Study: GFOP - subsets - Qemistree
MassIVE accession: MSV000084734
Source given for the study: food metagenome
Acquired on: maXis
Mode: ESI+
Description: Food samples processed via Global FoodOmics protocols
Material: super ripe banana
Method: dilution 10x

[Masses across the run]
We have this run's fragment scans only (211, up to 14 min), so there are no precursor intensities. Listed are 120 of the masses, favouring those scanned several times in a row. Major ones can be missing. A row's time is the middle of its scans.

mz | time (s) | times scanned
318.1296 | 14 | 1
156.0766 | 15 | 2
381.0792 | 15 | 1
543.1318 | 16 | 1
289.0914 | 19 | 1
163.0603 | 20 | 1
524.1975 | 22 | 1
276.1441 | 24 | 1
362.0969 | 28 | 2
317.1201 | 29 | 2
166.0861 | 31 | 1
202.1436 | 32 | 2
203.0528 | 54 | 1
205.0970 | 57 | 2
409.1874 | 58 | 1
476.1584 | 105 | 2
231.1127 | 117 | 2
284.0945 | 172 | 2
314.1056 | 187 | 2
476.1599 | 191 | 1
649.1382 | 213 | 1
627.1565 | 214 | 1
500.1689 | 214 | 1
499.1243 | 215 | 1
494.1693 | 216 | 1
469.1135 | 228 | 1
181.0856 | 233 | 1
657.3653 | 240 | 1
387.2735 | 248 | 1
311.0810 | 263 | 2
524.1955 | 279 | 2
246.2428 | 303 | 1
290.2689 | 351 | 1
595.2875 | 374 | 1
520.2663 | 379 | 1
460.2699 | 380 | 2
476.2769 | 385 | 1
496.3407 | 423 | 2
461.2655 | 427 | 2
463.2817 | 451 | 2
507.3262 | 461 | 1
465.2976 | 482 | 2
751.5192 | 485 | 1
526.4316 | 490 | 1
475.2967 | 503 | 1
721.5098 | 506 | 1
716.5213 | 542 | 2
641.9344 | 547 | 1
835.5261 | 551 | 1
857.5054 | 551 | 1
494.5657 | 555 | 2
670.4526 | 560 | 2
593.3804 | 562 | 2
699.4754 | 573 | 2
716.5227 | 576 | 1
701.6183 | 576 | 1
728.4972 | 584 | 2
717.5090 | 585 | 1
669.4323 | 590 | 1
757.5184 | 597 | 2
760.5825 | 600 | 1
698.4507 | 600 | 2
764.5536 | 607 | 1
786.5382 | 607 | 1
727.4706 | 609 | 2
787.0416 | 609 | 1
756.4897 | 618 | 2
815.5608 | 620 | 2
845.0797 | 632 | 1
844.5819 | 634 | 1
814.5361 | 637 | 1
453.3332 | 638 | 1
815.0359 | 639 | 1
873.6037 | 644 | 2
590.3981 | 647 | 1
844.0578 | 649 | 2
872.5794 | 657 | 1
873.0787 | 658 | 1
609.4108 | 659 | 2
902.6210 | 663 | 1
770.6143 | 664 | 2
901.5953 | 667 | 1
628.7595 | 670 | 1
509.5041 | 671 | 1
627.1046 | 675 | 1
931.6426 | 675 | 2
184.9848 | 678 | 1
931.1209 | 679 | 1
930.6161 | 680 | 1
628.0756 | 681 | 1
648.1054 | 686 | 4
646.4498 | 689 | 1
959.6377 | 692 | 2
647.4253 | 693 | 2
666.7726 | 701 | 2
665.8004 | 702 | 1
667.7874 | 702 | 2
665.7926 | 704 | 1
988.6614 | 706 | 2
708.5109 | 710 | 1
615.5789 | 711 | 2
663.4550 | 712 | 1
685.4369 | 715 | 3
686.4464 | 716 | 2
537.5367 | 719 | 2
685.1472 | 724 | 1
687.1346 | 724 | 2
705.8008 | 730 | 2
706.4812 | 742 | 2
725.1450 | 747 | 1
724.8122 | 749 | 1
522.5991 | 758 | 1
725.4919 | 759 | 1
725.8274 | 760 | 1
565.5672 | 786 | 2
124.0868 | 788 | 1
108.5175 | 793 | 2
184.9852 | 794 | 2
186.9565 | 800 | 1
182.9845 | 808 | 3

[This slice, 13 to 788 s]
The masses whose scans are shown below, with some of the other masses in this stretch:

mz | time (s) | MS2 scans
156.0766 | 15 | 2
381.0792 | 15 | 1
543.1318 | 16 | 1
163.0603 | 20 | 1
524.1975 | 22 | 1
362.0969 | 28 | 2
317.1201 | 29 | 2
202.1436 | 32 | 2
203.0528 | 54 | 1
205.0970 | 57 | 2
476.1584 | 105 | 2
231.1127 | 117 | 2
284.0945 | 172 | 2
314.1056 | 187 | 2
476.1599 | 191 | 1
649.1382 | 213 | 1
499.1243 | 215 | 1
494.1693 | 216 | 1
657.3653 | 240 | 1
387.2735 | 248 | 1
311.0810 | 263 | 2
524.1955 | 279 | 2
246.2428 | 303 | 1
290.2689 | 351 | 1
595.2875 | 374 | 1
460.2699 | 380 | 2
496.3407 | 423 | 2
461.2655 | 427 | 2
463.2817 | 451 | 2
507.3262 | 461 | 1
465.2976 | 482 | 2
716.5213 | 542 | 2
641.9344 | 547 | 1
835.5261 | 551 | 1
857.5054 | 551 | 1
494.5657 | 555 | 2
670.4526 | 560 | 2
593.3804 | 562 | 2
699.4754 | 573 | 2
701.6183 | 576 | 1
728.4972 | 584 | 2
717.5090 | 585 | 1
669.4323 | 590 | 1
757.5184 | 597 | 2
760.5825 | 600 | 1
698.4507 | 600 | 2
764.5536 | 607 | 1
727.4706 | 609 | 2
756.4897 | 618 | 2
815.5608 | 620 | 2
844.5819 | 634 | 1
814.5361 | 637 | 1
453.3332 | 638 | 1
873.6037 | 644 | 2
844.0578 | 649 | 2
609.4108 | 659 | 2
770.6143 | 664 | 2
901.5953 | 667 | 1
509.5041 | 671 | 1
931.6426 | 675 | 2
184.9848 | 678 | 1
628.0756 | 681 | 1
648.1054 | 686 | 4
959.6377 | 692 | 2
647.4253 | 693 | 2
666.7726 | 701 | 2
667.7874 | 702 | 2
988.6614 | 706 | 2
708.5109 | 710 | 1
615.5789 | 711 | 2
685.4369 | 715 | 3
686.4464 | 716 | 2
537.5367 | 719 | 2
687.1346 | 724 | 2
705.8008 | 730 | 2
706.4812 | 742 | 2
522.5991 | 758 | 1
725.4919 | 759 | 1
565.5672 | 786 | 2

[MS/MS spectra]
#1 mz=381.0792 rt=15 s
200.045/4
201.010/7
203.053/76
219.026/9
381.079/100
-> Ion C15H18NaO10+, likely [M+Na]+ of C15H18O10; structure open.
Assigned peaks: m/z 381.079 precursor | m/z 219.026 C9H8NaO5+ (C6H10O5 lost) | m/z 203.053 C6H12NaO6+ (C9H6O4 lost)

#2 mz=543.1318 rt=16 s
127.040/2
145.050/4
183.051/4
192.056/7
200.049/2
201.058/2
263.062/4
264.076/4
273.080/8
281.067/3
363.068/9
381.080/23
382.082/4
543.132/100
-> Tentative composition C21H28NaO15+.
Assigned peaks: m/z 543.132 precursor | m/z 363.068 C15H16NaO9+ (C6H12O6 lost) | m/z 273.080 C8H17O10+ | m/z 192.056 C14H8O+• | m/z 145.050 C6H9O4+

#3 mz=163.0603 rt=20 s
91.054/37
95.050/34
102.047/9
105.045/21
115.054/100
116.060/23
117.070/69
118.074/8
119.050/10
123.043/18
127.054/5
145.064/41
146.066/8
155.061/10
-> Tentative composition C6H11O5+. This scan alone may not settle the call. Much of the strong signal is not assigned to this ion.

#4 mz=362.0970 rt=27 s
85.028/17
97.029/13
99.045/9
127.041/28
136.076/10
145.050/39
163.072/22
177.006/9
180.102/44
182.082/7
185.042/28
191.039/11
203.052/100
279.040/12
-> Small ions: 136.076 C8H10NO+, 99.045 C5H7O2+, 97.029 C5H5O2+, 85.028 C4H5O2+.

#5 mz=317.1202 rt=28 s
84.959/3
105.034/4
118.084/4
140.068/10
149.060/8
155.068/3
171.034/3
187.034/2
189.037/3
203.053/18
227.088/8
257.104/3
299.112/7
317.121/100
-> Tentative composition C12H22NaO8+. This spectrum alone may not be enough to confirm it.
Assigned peaks: m/z 317.121 precursor | m/z 227.088 C9H16NaO5+ (C3H6O3 lost) | m/z 203.053 C6H12NaO6+ (C6H10O2 lost) | m/z 189.037 C5H10NaO6+ (C7H12O2 lost) | m/z 155.068 C6H12NaO3+ (C6H10O5 lost) | m/z 149.060 C9H9O2+ | m/z 105.034 C7H5O+

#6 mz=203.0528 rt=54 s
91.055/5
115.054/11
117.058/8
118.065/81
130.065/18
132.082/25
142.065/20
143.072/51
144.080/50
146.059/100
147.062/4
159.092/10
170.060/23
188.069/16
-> Small ions: 142.065 C10H8N+, 115.054 C9H7+, 91.055 C7H7+.

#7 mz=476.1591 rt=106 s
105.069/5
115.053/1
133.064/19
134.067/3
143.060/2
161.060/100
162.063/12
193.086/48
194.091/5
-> Tentative composition C20H30NO10S+.
Assigned peaks: m/z 193.086 C11H13O3+ | m/z 161.060 C10H9O2+ | m/z 133.064 C9H9O+ | m/z 105.069 C8H9+

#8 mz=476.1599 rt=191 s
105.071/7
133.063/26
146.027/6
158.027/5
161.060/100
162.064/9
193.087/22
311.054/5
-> Tentative composition C20H30NO10S+.
Assigned peaks: m/z 311.054 C17H11O6+ | m/z 193.087 C11H13O3+ | m/z 161.060 C10H9O2+ | m/z 158.027 C6H8NO2S+

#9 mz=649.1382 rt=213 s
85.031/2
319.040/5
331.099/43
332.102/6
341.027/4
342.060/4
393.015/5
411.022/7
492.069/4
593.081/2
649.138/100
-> [M+Na]+ of C27H30O17; probably myricetin-3-rutinoside, CC1OC(OCC2OC(Oc3c(-c4cc(O)c(O)c(O)c4)oc4cc(O)cc(O)c4c3=O)C(O)C(O)C2O)C(O)C(O)C1O or a near isomer. Likely class: Flavonoids.
Assigned peaks: m/z 649.138 precursor | m/z 331.099 C12H20NaO9+
Ranked candidates for C27H30O17 [M+Na]+: myricetin-3-rutinoside, CC1OC(OCC2OC(Oc3c(-c4cc(O)c(O)c(O)c4)oc4cc(O)cc(O)c4c3=O)C(O)C(O)C2O)C(O)C(O)C1O 16% | something else 84%

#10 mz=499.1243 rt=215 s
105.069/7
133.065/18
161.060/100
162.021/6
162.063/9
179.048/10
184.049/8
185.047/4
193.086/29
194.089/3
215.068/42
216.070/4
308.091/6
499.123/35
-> Ion C20H28NaO11S+, likely [M+Na]+ of C20H28O11S; structure open.
Assigned peaks: m/z 499.123 precursor | m/z 215.068 C11H12NaO3+ | m/z 193.086 C11H13O3+ | m/z 179.048 C13H7O+ | m/z 161.060 C10H9O2+ | m/z 133.065 C9H9O+ | m/z 105.069 C8H9+
Ranked candidates for C20H28O11S [M+Na]+: COc1cc(C=CCSCC(OC2OC(CO)C(O)C(O)C2O)C(=O)O)cc(OC)c1O (in silico) 14% | something else 86%

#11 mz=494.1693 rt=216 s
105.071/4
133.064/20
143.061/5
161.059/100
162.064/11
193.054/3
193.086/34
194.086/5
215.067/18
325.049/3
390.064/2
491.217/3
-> Appears at about the same time as scan 10, and together they fit one molecule, C20H28O11S, as [M+Na]+ there and [M+NH4]+ here. So this ion is probably C20H32NO11S+.
Assigned peaks: m/z 193.086 C11H13O3+ | m/z 161.059 C10H9O2+ | m/z 133.064 C9H9O+

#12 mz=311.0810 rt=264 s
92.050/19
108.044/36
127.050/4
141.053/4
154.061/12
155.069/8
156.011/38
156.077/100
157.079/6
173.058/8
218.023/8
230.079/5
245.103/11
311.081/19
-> Likely Sulfadimethoxine, COc1cc(NS(=O)(=O)c2ccc(N)cc2)nc(OC)n1 (C12H14N4O4S, [M+H]+). Likely class: Benzene and substituted derivatives.
Assigned peaks: m/z 311.081 precursor | m/z 245.103 C12H13N4O2+ (H2O2S lost) | m/z 218.023 C6H8N3O4S+ from *S(=O)(=O)Nc1cc(OC)nc(OC)n1 | m/z 156.077 C6H10N3O2+ from *Nc1cc(OC)nc(OC)n1 | m/z 156.011 C6H6NO2S+ from *S(=O)(=O)c1ccc(N)cc1 | m/z 154.061 C6H8N3O2+ from *Nc1cc(OC)nc(OC)n1 | m/z 108.044 C6H6NO+ | m/z 92.050 C6H6N+ from *c1ccc(N)cc1
Ranked candidates for C12H14N4O4S [M+H]+: Sulfadimethoxine, COc1cc(NS(=O)(=O)c2ccc(N)cc2)nc(OC)n1 79% | sulphamoprine, COc1cc(OC)nc(NS(=O)(=O)c2ccc(N)cc2)n1 9% | Sulfadoxine, COc1ncnc(NS(=O)(=O)c2ccc(N)cc2)c1OC 5% | something else 7%

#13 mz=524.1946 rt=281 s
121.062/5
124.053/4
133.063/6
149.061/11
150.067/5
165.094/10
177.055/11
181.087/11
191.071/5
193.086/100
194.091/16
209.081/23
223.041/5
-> Unknown.

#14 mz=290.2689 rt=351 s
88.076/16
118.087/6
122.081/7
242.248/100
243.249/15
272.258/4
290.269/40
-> Ion C16H36NO3+, likely [M+H]+ of C16H35NO3; structure open. Likely class: Organonitrogen compounds.
Assigned peaks: m/z 290.269 precursor | m/z 272.258 C16H34NO2+ (H2O lost) | m/z 242.248 C15H32NO+ (CH4O2 lost) | m/z 122.081 C4H12NO3+ (C12H24 lost) | m/z 118.087 C5H12NO2+ (C11H24O lost) | m/z 88.076 C4H10NO+
Ranked candidates for C16H35NO3 [M+H]+: N,N-bis(2-hydroxyethyl)dodecan-1-amine oxide, CCCCCCCCCCCC[N+]([O-])(CCO)CCO 46% | something else 54%

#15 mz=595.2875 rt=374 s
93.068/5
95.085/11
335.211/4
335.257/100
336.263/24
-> Tentatively the lipid LPI 18:3 (C27H47O12P, [M+H]+).
Assigned peaks: m/z 335.257 C21H35O3+ | m/z 95.085 C7H11+

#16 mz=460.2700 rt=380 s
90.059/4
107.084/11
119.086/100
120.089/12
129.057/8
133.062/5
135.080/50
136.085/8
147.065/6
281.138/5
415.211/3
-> Small ions: 119.086 C9H11+. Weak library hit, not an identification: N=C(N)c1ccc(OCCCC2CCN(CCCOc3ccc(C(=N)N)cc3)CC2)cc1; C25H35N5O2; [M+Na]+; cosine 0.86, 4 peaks.

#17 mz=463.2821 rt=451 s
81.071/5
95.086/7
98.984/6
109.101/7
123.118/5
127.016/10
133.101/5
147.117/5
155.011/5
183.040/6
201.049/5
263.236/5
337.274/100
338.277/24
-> Tentatively CCCCCC=CCC=CCCCCCCCC(=O)OCC(O)COP(=O)(O)OCC or a related isomer (C23H43O7P, [M+H]+). Likely class: Glycerophospholipids.
Assigned peaks: m/z 337.274 C21H37O3+ (C2H7O4P lost) | m/z 263.236 C18H31O+ | m/z 183.040 C5H12O5P+ | m/z 147.117 C11H15+ | m/z 133.101 C10H13+ | m/z 127.016 C2H8O4P+ | m/z 109.101 C8H13+ | m/z 98.984 H4O4P+ | m/z 95.086 C7H11+
Ranked candidates for C23H43O7P [M+H]+: CCCCCC=CCC=CCCCCCCCC(=O)OCC(O)COP(=O)(O)OCC 41% | CCCCCC=CCC=CCCCCCCCC(=O)OC(CO)COP(=O)(O)OCC (in silico) 5% | something else 54%

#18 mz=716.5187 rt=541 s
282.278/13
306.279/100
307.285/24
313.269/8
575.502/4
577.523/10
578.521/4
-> Ion C39H75NO8P+, likely [M+H]+ of C39H74NO8P; structure open. Likely class: Glycerophospholipids.
Assigned peaks: m/z 306.279 C20H36NO+ | m/z 282.278 C18H36NO+

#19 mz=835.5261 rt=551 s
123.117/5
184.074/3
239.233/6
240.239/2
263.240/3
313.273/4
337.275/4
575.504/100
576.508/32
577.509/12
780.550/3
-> Tentatively the lipid PI 34:2 (C43H79O13P, [M+H]+).
Assigned peaks: m/z 575.504 C37H67O4+ | m/z 313.273 C19H37O3+ | m/z 123.117 C9H15+

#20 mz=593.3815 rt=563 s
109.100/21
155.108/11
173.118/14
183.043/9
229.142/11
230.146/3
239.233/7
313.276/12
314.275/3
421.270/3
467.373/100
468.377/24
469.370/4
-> Ion C30H58O9P+, likely [M+H]+ of C30H57O9P; structure open.
Assigned peaks: m/z 467.373 C28H51O5+ (C2H7O4P lost) | m/z 229.142 C12H21O4+ | m/z 183.043 C12H7O2+ | m/z 173.118 C9H17O3+ | m/z 109.100 C8H13+
Ranked candidates for C30H57O9P [M+H]+: CCCCCCCCCCCCCCCC(=O)OCC(COP(=O)(O)OCC)OC(=O)CCCCCCCC=O (in silico) 20% | something else 80%

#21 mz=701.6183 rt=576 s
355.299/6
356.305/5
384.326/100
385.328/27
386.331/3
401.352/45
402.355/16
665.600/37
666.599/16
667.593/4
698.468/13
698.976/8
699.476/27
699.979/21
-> Tentative composition C44H81N2O4+. Likely class: Fatty Acyls.
Assigned peaks: m/z 665.600 C44H77N2O2+ (2 H2O lost) | m/z 401.352 C26H45N2O+ | m/z 384.326 C26H42NO+ | m/z 355.299 C25H39O+
Ranked candidates for C44H80N2O4 [M+H]+: CCCCCCC(O)CCCCCCCCCCC(=O)NCc1cccc(CNC(=O)CCCCCCCCCCC(O)CCCCCC)c1 28% | CCCCCCC(O)CCCCCCCCCCC(=O)NCc1ccc(CNC(=O)CCCCCCCCCCC(O)CCCCCC)cc1 17% | CCCCCCCC(O)CCCCCCCCCC(=O)NCc1cccc(CNC(=O)CCCCCCCCCC(O)CCCCCCC)c1 3% | something else 52%

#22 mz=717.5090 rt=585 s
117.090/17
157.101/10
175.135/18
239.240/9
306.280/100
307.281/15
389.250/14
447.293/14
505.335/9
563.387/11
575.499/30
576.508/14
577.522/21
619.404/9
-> Small ions: 157.101 C12H13+.

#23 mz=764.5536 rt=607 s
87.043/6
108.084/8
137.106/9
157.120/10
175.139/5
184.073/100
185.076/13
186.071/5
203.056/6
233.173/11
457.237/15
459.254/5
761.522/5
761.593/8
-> Tentative composition C44H79NO7P+. This scan alone may not settle the call.
Assigned peaks: m/z 457.237 C23H38O7P+ | m/z 233.173 C12H25O4+ | m/z 184.073 C5H15NO4P+ | m/z 87.043 C4H7O2+

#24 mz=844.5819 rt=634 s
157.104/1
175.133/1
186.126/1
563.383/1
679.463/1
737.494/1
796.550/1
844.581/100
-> Tentative composition C47H84NNaO8P+. Likely class: Glycerophospholipids. Another ion of the same compound would help confirm this.
Assigned peaks: m/z 844.581 precursor | m/z 679.463 C37H69NaO7P+ (C10H15NO lost) | m/z 175.133 C9H19O3+

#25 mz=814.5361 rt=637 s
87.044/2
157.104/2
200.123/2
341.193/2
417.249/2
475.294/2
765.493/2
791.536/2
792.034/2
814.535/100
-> Tentative composition C47H77NO8P+. This scan alone may not settle the call.

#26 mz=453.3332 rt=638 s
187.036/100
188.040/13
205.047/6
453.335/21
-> Tentative composition C28H46NaO3+.
Assigned peaks: m/z 453.335 precursor | m/z 187.036 C9H8NaO3+
Ranked candidates for C28H46O3 [M+Na]+: Cc1c(O)cc2c(c1C=O)OC(C)(CCCC(C)CCCC(C)CCCC(C)C)CC2 11% | Cc1cc(O)c(C=O)c2c1OC(C)(CCCC(C)CCCC(C)CCCC(C)C)CC2 10% | CC(=O)c1c(O)ccc2c1OC(C)(CCCC(C)CCCC(C)CCCC(C)C)CC2 6% | CC(=O)c1cc2c(cc1O)OC(C)(CCCC(C)CCCC(C)CCCC(C)C)CC2 4% | something else 69%

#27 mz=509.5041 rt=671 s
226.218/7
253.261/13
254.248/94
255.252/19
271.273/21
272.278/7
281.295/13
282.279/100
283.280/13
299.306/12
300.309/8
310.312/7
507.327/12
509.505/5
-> Tentatively N-[2-(tetradecanoylamino)ethyl]hexadecanamide, CCCCCCCCCCCCCCCC(=O)NCCNC(=O)CCCCCCCCCCCCC or a related isomer (C32H64N2O2, [M+H]+). Likely class: Fatty Acyls.
Assigned peaks: m/z 509.505 precursor | m/z 299.306 C18H39N2O+ | m/z 282.279 C18H36NO+ | m/z 281.295 C18H37N2+ | m/z 271.273 C16H35N2O+ | m/z 254.248 C16H32NO+

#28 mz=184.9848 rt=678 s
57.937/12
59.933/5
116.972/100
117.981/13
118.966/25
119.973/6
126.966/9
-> Reads as inorganic or metal-containing ion.

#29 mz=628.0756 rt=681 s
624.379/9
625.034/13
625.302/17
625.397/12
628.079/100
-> Reads as inorganic or metal-containing ion. This scan alone may not settle the call.

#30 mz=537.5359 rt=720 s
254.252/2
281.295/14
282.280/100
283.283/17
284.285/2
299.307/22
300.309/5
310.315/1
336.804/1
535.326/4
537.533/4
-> Tentatively N-[2-(hexadecanoylamino)ethyl]hexadecanamide, CCCCCCCCCCCCCCCC(=O)NCCNC(=O)CCCCCCCCCCCCCCC or a related isomer (C34H68N2O2, [M+H]+). Likely class: Fatty Acyls.
Assigned peaks: m/z 537.533 precursor | m/z 299.307 C18H39N2O+ | m/z 282.280 C18H36NO+ | m/z 281.295 C18H37N2+

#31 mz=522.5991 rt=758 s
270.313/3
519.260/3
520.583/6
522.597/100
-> Ion formula C36H76N+; adduct and structure open.

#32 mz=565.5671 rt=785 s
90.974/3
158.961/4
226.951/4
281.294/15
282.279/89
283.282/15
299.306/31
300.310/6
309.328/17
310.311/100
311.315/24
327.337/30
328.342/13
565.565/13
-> Tentatively N-[2-(hexadecanoylamino)ethyl]octadecanamide, CCCCCCCCCCCCCCCCCC(=O)NCCNC(=O)CCCCCCCCCCCCCCC or a related isomer (C36H72N2O2, [M+H]+). Likely class: Fatty Acyls.
Assigned peaks: m/z 565.565 precursor | m/z 327.337 C20H43N2O+ | m/z 310.311 C20H40NO+ | m/z 299.306 C18H39N2O+ | m/z 282.279 C18H36NO+ | m/z 281.294 C18H37N2+

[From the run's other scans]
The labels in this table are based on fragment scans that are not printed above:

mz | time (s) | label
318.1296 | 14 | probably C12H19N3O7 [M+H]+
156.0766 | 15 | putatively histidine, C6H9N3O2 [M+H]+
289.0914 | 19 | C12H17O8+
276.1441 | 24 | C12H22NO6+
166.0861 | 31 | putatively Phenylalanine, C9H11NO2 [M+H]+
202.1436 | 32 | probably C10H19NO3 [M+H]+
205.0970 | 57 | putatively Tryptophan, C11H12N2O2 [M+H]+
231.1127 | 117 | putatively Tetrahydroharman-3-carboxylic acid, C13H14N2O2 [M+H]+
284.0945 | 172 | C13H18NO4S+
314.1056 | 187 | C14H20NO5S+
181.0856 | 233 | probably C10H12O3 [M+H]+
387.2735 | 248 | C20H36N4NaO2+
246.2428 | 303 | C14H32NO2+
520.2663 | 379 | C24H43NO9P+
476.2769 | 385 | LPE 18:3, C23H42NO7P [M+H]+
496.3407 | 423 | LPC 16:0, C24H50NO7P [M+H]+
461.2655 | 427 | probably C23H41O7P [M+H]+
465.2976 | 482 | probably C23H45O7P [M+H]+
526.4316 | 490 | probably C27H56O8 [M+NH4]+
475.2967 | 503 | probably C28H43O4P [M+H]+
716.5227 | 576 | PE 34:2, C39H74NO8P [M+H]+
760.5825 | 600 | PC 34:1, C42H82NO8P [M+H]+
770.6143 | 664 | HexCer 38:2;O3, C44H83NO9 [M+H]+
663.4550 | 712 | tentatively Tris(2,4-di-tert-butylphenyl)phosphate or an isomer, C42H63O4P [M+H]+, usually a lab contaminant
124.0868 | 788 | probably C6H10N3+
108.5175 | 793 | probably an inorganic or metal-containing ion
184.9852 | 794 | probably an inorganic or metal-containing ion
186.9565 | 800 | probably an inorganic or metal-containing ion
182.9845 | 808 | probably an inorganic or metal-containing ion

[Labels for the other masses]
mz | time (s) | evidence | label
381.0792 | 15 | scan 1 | probably C15H18O10 [M+Na]+
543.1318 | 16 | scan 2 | tentatively C21H28NaO15+
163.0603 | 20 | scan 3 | tentatively C6H11O5+ (the spectrum may be mixed)
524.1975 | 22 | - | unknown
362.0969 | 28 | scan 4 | unknown
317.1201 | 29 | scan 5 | tentatively C12H22NaO8+
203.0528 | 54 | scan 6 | unknown
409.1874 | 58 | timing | probably [2M+H]+ of the molecule that gives 205.0970 (putatively Tryptophan)
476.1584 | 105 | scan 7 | tentatively C20H30NO10S+
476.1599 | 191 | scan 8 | tentatively C20H30NO10S+
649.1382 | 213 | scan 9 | likely myricetin-3-rutinoside or an isomer, C27H30O17 [M+Na]+
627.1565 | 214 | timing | probably [M+H]+ of the molecule that gives 649.1382 (likely myricetin-3-rutinoside or an isomer)
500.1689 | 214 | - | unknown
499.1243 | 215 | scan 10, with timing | probably [M+Na]+ of the molecule that gives 494.1693 (C20H28O11S)
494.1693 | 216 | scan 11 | probably C20H28O11S [M+NH4]+
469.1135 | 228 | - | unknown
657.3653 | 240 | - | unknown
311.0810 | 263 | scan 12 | likely Sulfadimethoxine, C12H14N4O4S [M+H]+, often an added standard
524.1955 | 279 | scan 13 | unknown
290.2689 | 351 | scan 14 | probably C16H35NO3 [M+H]+
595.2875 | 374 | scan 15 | tentatively LPI 18:3, C27H47O12P [M+H]+
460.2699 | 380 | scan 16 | unknown
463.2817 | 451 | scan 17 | tentatively CCCCCC=CCC=CCCCCCCCC(=O)OCC(O)COP(=O)(O)OCC or an isomer, C23H43O7P [M+H]+
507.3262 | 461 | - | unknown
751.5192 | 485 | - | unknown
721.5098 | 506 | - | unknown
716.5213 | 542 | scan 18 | probably C39H74NO8P [M+H]+
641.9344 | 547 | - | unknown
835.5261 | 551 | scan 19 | tentatively PI 34:2, C43H79O13P [M+H]+
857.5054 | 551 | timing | probably [M+Na]+ of the molecule that gives 835.5261 (tentatively PI 34:2)
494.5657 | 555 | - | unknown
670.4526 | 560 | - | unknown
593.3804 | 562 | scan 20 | probably C30H57O9P [M+H]+
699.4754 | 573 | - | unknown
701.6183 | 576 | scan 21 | tentatively C44H81N2O4+
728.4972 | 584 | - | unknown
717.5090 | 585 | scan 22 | unknown
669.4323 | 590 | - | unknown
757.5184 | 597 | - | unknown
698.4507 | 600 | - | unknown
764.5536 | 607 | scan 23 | tentatively C44H79NO7P+
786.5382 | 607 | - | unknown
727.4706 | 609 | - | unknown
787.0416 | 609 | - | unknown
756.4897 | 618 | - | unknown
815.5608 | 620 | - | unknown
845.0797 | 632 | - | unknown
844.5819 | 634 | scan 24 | tentatively C47H84NNaO8P+
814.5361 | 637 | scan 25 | tentatively C47H77NO8P+
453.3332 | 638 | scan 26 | tentatively C28H46NaO3+
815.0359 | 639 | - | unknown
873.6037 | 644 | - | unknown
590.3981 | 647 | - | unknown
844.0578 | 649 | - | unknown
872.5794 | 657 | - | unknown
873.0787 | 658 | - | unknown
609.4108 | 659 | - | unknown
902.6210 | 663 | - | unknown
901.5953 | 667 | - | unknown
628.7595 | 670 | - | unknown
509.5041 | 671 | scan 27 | tentatively N-[2-(tetradecanoylamino)ethyl]hexadecanamide or an isomer, C32H64N2O2 [M+H]+, usually a lab contaminant
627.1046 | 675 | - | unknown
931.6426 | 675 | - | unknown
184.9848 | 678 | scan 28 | probably an inorganic or metal-containing ion
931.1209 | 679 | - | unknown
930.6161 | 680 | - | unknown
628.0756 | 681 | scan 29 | probably an inorganic or metal-containing ion
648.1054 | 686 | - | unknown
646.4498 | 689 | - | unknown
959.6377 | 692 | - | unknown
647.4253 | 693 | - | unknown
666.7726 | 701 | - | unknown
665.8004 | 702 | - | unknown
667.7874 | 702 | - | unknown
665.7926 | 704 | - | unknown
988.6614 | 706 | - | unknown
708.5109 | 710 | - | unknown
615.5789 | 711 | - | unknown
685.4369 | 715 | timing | probably [M+Na]+ of the molecule that gives 663.4550 (tentatively Tris(2,4-di-tert-butylphenyl)phosphate or an isomer), usually a lab contaminant
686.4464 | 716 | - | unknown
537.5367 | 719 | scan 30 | tentatively N-[2-(hexadecanoylamino)ethyl]hexadecanamide or an isomer, C34H68N2O2 [M+H]+, usually a lab contaminant
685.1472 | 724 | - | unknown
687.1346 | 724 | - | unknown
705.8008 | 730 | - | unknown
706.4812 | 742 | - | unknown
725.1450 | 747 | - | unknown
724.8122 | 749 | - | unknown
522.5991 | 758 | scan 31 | probably C36H76N+
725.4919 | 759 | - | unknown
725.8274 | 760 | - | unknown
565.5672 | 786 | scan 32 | tentatively N-[2-(hexadecanoylamino)ethyl]octadecanamide or an isomer, C36H72N2O2 [M+H]+, usually a lab contaminant

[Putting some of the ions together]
- At 57 s, 2 masses probably come from one molecule, putatively Tryptophan (C11H12N2O2): 205.0970 [M+H]+ and 409.1874 [2M+H]+.
- At 213 s, 2 masses probably come from one molecule, likely myricetin-3-rutinoside or an isomer (C27H30O17): 649.1382 [M+Na]+ and 627.1565 [M+H]+.
- At 216 s, 2 masses probably come from one molecule, C20H28O11S: 494.1693 [M+NH4]+ and 499.1243 [M+Na]+.
- At 551 s, 2 masses probably come from one molecule, tentatively PI 34:2 (C43H79O13P): 835.5261 [M+H]+ and 857.5054 [M+Na]+.
- At 712 s, 2 masses probably come from one molecule, tentatively Tris(2,4-di-tert-butylphenyl)phosphate or an isomer (C42H63O4P), usually a lab contaminant: 663.4550 [M+H]+ and 685.4369 [M+Na]+.